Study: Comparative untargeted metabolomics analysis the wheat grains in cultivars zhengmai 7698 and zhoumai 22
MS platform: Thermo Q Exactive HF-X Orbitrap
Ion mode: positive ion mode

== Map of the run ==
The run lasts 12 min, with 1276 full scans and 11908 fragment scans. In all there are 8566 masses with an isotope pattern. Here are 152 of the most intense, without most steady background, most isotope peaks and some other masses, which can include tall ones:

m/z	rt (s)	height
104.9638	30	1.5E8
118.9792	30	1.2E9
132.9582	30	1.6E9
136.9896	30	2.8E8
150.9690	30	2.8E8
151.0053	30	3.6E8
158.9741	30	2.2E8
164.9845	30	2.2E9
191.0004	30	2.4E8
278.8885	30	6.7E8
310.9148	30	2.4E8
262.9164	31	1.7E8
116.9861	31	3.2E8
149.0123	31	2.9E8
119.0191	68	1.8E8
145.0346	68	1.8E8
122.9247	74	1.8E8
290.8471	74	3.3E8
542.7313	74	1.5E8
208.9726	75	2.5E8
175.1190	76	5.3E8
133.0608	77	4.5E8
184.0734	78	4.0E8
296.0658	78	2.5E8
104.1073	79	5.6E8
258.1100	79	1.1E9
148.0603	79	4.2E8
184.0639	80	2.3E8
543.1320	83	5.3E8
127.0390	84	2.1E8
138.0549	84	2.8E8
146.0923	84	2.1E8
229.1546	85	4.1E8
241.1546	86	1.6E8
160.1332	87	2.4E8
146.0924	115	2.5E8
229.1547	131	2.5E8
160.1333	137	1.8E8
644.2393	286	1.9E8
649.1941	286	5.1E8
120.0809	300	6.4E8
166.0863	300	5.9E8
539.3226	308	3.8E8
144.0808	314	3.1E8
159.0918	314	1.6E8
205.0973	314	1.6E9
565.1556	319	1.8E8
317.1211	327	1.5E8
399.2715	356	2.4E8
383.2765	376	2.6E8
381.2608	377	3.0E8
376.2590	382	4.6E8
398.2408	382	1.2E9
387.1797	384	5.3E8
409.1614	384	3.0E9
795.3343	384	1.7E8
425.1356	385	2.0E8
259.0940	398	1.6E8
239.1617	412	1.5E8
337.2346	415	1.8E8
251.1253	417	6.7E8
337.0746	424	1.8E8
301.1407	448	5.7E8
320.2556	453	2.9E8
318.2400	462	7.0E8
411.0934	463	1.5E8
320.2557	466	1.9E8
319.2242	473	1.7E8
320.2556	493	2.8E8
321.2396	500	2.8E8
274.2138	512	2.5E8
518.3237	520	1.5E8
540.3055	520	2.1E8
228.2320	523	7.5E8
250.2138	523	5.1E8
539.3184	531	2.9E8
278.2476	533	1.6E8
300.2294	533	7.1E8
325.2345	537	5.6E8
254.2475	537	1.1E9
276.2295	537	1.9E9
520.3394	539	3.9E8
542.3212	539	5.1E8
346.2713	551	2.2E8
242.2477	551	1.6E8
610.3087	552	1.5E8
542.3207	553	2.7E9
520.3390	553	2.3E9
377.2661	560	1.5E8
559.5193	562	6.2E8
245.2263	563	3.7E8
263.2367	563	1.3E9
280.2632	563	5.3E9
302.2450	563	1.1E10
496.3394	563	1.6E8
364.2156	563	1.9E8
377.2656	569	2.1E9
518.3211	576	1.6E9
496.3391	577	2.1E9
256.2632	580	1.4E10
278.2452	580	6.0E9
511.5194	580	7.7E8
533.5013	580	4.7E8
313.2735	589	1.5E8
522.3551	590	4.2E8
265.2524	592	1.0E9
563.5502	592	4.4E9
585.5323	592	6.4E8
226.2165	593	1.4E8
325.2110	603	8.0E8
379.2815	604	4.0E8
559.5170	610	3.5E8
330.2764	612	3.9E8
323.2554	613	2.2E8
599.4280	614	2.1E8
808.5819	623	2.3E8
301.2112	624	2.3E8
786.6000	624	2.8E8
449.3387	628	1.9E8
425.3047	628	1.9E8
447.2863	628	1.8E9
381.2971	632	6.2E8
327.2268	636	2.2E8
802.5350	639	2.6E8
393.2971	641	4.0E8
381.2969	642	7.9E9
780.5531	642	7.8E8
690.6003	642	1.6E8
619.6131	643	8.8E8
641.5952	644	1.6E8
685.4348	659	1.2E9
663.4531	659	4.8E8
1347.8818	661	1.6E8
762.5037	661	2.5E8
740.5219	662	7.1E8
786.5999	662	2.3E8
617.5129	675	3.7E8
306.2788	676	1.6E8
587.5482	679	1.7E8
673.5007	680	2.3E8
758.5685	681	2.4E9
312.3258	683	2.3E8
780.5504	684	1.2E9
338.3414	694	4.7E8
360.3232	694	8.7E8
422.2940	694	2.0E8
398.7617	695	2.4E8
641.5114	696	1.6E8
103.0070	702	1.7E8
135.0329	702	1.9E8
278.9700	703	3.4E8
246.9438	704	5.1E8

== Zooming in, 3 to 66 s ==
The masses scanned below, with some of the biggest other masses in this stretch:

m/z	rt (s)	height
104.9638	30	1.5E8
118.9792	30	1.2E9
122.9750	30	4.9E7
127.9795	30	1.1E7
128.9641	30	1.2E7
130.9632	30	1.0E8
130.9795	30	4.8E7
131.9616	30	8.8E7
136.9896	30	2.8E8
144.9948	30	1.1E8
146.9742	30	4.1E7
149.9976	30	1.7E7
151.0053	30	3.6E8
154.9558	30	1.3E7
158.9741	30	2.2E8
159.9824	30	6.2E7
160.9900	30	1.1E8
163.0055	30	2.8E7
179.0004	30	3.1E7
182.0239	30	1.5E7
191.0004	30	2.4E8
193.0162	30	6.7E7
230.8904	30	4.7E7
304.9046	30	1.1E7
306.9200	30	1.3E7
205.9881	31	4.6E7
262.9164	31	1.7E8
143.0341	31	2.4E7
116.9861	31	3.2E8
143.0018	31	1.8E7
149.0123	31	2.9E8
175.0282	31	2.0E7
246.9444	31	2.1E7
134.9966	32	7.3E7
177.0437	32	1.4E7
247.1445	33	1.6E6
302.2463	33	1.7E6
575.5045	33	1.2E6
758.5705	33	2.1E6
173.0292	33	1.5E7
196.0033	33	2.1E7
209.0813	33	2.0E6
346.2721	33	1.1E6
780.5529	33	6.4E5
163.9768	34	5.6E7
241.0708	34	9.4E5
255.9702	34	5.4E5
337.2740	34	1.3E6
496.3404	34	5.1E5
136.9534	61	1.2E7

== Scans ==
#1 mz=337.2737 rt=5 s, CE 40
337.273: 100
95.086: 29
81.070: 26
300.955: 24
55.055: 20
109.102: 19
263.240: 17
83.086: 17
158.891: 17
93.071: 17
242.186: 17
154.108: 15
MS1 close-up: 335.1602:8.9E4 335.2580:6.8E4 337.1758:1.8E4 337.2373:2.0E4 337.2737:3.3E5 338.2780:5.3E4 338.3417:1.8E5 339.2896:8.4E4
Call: Ion formula C21H37O3+; adduct and structure open. Confidence 1.00.
Fragment ions: m/z 337.273 C21H37O3+ precursor; m/z 109.102 C8H13+; m/z 95.086 C7H11+; m/z 93.071 C7H9+; m/z 83.086 C6H11+; m/z 81.070 C6H9+; m/z 55.055 C4H7+

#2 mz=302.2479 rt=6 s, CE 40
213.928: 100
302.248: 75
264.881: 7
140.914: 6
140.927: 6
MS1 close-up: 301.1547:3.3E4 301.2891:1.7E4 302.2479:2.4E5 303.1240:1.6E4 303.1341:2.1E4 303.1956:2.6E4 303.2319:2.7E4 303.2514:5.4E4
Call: Ion formula probably C20H32NO+.

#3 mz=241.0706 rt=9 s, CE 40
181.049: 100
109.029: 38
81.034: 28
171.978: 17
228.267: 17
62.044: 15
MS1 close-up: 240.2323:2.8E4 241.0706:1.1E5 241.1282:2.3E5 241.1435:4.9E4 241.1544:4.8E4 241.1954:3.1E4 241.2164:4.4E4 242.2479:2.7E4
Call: Ion formula probably C11H13O6+. Confidence 0.78. The spectrum may be mixed.
Fragment ions: m/z 181.049 C9H9O4+ (loss of C2H4O2); m/z 109.029 C6H5O2+; m/z 81.034 C5H5O+

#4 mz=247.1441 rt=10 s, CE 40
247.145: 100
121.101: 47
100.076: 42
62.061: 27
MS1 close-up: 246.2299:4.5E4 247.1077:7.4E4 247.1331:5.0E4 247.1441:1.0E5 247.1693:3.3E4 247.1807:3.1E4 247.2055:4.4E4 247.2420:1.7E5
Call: Ion formula C14H19N2O2+; adduct and structure open. Confidence 0.95.
Fragment ions: m/z 247.145 C14H19N2O2+ precursor; m/z 121.101 C9H13+; m/z 100.076 C5H10NO+; m/z 62.061 C2H8NO+

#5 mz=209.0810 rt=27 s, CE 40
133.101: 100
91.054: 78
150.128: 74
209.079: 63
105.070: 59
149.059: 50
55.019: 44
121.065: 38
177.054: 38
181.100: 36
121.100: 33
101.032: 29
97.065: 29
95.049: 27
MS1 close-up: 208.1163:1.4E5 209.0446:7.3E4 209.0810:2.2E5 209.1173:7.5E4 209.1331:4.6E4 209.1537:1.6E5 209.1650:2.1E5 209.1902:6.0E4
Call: Ion formula C11H13O4+; adduct and structure open. Confidence 0.92.
Candidates for C11H12O4 [M+H]+, with the chance of each: Sinapaldehyde, COc1cc(C=CC=O)cc(OC)c1O: 6%; Methyl ferulate, COC(=O)C=Cc1ccc(O)c(OC)c1: 5%; not listed: 89%
Fragment ions: m/z 209.079 C11H13O4+ precursor; m/z 177.054 C10H9O3+ (loss of CH4O); m/z 149.059 C9H9O2+ (loss of C2H4O2); m/z 121.065 C8H9O+ (loss of C3H4O3); m/z 105.070 C8H9+; m/z 97.065 C6H9O+; m/z 95.049 C6H7O+; m/z 91.054 C7H7+; m/z 55.019 C3H3O+

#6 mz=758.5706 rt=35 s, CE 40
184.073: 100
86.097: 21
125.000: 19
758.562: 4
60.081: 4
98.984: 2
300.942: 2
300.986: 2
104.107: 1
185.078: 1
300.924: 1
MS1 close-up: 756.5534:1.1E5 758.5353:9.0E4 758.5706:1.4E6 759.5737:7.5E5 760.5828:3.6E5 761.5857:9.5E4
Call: Level 3: PC 34:2 | C42H80NO8P | [M+H]+.
Fragment ions: m/z 184.073 C5H15NO4P+; m/z 125.000 C2H6O4P+; m/z 86.097 C5H12N+

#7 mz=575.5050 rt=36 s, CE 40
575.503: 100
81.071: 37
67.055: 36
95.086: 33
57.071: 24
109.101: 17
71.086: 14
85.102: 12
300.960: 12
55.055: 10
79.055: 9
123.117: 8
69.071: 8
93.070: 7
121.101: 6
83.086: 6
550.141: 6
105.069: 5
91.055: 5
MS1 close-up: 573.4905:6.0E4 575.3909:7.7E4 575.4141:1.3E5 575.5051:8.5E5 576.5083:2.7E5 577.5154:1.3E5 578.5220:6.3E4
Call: C37H67O4+; most likely C37H68O5 as [M+H-H2O]+. No structure assigned. Confidence 0.91.
Fragment ions: m/z 575.503 C37H67O4+ precursor; m/z 123.117 C9H15+; m/z 121.101 C9H13+; m/z 109.101 C8H13+; m/z 105.069 C8H9+; m/z 95.086 C7H11+; m/z 93.070 C7H9+; m/z 91.055 C7H7+; m/z 85.102 C6H13+; m/z 83.086 C6H11+; m/z 81.071 C6H9+; m/z 79.055 C6H7+; m/z 71.086 C5H11+; m/z 69.071 C5H9+; m/z 67.055 C5H7+; m/z 57.071 C4H9+; m/z 55.055 C4H7+

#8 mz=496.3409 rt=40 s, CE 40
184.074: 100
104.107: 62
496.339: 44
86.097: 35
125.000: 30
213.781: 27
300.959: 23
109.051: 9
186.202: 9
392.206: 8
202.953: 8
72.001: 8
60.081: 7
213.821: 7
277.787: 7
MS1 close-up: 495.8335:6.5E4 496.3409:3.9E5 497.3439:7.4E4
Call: [M+H]+ of LPC 16:0, C24H50NO7P (rule-based lipid annotation).
Fragment ions: m/z 496.339 C24H51NO7P+ precursor; m/z 184.074 C5H15NO4P+; m/z 125.000 C2H6O4P+; m/z 104.107 C5H14NO+; m/z 86.097 C5H12N+; m/z 60.081 C3H10N+

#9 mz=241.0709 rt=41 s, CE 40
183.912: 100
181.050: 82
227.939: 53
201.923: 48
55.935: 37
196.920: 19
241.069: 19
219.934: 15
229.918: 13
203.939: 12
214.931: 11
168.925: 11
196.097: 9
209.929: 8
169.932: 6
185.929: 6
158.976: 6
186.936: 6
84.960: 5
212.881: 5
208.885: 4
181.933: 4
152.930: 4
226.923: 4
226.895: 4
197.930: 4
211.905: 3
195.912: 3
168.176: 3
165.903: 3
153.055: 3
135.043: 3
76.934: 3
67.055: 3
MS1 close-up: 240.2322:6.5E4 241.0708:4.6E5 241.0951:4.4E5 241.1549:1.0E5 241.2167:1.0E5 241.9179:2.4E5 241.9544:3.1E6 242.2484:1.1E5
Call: Reads as inorganic or metal-containing ion. Confidence 0.80. The spectrum may be mixed.

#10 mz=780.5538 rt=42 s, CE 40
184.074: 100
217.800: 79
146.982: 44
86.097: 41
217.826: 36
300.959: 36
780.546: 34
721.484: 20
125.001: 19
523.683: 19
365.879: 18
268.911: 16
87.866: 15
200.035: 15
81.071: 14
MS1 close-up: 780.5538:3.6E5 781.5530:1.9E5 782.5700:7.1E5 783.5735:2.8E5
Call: Elutes with scan 6, and the two masses fit one molecule, C42H80NO8P, as [M+H]+ there and [M+Na]+ here. From this scan alone: Lipid PC 36:5 (C44H78NO8P, [M+H]+); chains and positions are not fixed. Much of the strong signal is not assigned to this ion.

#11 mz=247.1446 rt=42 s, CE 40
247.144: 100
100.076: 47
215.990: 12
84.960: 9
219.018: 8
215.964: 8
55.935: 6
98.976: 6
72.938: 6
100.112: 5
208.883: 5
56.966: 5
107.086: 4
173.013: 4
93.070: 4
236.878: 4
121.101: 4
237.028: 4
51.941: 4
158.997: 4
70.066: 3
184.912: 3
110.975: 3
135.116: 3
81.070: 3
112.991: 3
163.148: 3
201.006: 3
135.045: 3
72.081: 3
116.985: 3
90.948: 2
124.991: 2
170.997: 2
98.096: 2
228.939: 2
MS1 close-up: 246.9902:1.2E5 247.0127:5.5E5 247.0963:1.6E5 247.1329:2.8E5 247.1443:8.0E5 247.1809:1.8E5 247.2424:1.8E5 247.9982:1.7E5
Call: Ion formula probably C14H19N2O2+. A better scan would help confirm this. The spectrum may be mixed.

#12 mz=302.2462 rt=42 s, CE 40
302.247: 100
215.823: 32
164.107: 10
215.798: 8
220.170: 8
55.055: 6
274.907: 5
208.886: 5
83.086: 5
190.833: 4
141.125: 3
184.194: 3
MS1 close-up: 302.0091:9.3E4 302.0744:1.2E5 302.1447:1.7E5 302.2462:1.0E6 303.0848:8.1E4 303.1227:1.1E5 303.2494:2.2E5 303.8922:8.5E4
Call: By mass alone: 83.086 C6H11+, 55.055 C4H7+.

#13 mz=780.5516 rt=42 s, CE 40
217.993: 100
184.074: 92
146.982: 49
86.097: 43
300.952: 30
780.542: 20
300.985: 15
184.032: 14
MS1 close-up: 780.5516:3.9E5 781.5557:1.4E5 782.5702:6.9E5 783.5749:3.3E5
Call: Comes out with scan 6, and the two masses fit one molecule, C42H80NO8P, as [M+H]+ there and [M+Na]+ here. So this ion is probably C42H80NNaO8P+.
Fragment ions: m/z 146.982 C2H5NaO4P+; m/z 86.097 C5H12N+

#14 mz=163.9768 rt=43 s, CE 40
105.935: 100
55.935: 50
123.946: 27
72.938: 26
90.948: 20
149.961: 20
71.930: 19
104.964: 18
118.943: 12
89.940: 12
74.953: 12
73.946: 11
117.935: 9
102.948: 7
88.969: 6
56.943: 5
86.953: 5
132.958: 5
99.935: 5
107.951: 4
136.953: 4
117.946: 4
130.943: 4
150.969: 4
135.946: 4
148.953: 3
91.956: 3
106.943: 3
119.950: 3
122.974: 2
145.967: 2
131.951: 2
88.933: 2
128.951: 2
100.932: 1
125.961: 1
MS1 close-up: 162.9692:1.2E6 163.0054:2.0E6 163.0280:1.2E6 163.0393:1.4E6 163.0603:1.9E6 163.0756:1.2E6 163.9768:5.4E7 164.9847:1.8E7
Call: Reads as inorganic or metal-containing ion. Confidence 0.80.

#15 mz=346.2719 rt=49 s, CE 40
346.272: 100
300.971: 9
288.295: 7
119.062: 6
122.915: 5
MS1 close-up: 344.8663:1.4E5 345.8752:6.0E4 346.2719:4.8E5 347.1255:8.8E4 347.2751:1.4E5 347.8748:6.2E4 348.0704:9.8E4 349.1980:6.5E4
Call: Ion formula probably C20H37NNaO2+. Another ion of the same compound would help confirm this.

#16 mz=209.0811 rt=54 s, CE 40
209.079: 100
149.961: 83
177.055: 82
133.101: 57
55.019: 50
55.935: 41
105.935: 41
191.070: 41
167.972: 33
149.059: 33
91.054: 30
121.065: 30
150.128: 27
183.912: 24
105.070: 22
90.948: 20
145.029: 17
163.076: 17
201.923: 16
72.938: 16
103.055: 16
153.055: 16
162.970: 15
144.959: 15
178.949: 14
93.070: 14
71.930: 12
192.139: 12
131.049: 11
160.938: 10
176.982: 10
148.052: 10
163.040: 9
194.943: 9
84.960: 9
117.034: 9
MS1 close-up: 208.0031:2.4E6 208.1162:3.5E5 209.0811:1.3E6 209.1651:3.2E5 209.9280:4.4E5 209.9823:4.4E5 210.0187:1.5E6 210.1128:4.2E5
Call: Precursor loses H2O to 191.070, CH4O to 177.055, CH2O2 to 163.076, C2H4O2 to 149.059. By mass alone: 153.055 C8H9O3+, 133.101 C10H13+, 121.065 C8H9O+, 105.070 C8H9+, 103.055 C8H7+, 93.070 C7H9+, 91.054 C7H7+, 55.019 C3H3O+.

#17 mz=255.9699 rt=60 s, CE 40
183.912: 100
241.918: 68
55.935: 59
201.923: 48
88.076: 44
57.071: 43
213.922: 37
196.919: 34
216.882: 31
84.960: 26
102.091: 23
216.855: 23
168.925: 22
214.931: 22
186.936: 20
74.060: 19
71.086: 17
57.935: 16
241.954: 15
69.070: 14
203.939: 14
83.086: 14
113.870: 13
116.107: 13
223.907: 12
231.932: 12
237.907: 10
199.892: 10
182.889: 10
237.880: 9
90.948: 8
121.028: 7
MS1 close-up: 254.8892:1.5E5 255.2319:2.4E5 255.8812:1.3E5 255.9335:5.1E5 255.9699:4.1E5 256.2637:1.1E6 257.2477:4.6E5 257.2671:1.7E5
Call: Reads as inorganic or metal-containing ion. Confidence 0.80. The spectrum may be mixed.

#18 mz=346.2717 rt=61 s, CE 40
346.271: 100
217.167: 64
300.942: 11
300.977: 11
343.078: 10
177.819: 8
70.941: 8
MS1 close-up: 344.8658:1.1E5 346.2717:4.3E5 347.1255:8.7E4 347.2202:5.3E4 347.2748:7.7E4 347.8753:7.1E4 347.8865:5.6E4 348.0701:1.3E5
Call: Ion formula C20H37NNaO2+; adduct and structure open. Another ion of the same compound would help confirm this.

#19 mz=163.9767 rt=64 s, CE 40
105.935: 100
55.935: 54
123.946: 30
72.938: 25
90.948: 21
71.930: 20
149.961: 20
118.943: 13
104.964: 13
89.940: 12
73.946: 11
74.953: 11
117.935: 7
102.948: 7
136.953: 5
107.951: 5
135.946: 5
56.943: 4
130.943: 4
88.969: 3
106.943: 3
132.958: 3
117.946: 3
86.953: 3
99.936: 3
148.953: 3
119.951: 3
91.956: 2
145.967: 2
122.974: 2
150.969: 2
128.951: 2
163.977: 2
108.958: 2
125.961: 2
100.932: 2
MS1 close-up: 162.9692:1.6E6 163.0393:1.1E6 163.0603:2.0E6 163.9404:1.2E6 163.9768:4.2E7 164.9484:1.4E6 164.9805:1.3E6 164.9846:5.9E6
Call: Reads as inorganic or metal-containing ion. Confidence 0.80.

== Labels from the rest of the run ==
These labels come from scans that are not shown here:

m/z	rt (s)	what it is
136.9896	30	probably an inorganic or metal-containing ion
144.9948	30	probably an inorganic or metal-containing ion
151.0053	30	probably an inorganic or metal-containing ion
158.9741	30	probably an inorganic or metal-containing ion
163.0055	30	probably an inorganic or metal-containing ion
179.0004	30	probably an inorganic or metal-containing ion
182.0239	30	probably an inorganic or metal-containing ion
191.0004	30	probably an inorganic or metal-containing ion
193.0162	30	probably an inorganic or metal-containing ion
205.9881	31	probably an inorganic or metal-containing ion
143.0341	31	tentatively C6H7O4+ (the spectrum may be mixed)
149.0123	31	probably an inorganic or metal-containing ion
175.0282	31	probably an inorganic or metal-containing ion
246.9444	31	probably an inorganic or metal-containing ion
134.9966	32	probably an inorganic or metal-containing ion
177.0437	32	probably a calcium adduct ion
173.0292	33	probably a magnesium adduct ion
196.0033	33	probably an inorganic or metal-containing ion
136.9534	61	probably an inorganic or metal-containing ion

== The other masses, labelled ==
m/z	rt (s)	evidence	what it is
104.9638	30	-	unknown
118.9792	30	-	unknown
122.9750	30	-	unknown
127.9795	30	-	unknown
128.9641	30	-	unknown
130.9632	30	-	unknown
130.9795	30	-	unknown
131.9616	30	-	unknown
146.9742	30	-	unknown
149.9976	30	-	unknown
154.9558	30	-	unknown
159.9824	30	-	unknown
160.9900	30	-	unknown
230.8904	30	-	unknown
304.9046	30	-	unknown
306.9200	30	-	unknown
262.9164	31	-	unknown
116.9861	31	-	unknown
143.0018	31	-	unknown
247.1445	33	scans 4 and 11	C14H19N2O2+
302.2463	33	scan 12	unknown
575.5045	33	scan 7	probably C37H68O5 [M+H-H2O]+
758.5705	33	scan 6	PC 34:2, C42H80NO8P [M+H]+
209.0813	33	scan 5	C11H13O4+
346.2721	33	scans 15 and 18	tentatively C20H37NNaO2+
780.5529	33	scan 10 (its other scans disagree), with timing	likely PC 36:5, C44H78NO8P [M+H]+ (the spectrum may be mixed), though it may just be [M+Na]+ of the molecule that gives 758.5705 (PC 34:2)
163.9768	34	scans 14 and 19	probably an inorganic or metal-containing ion
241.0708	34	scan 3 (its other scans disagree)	tentatively C11H13O6+ (the spectrum may be mixed)
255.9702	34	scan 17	probably an inorganic or metal-containing ion
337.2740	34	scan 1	C21H37O3+
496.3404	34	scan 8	LPC 16:0, C24H50NO7P [M+H]+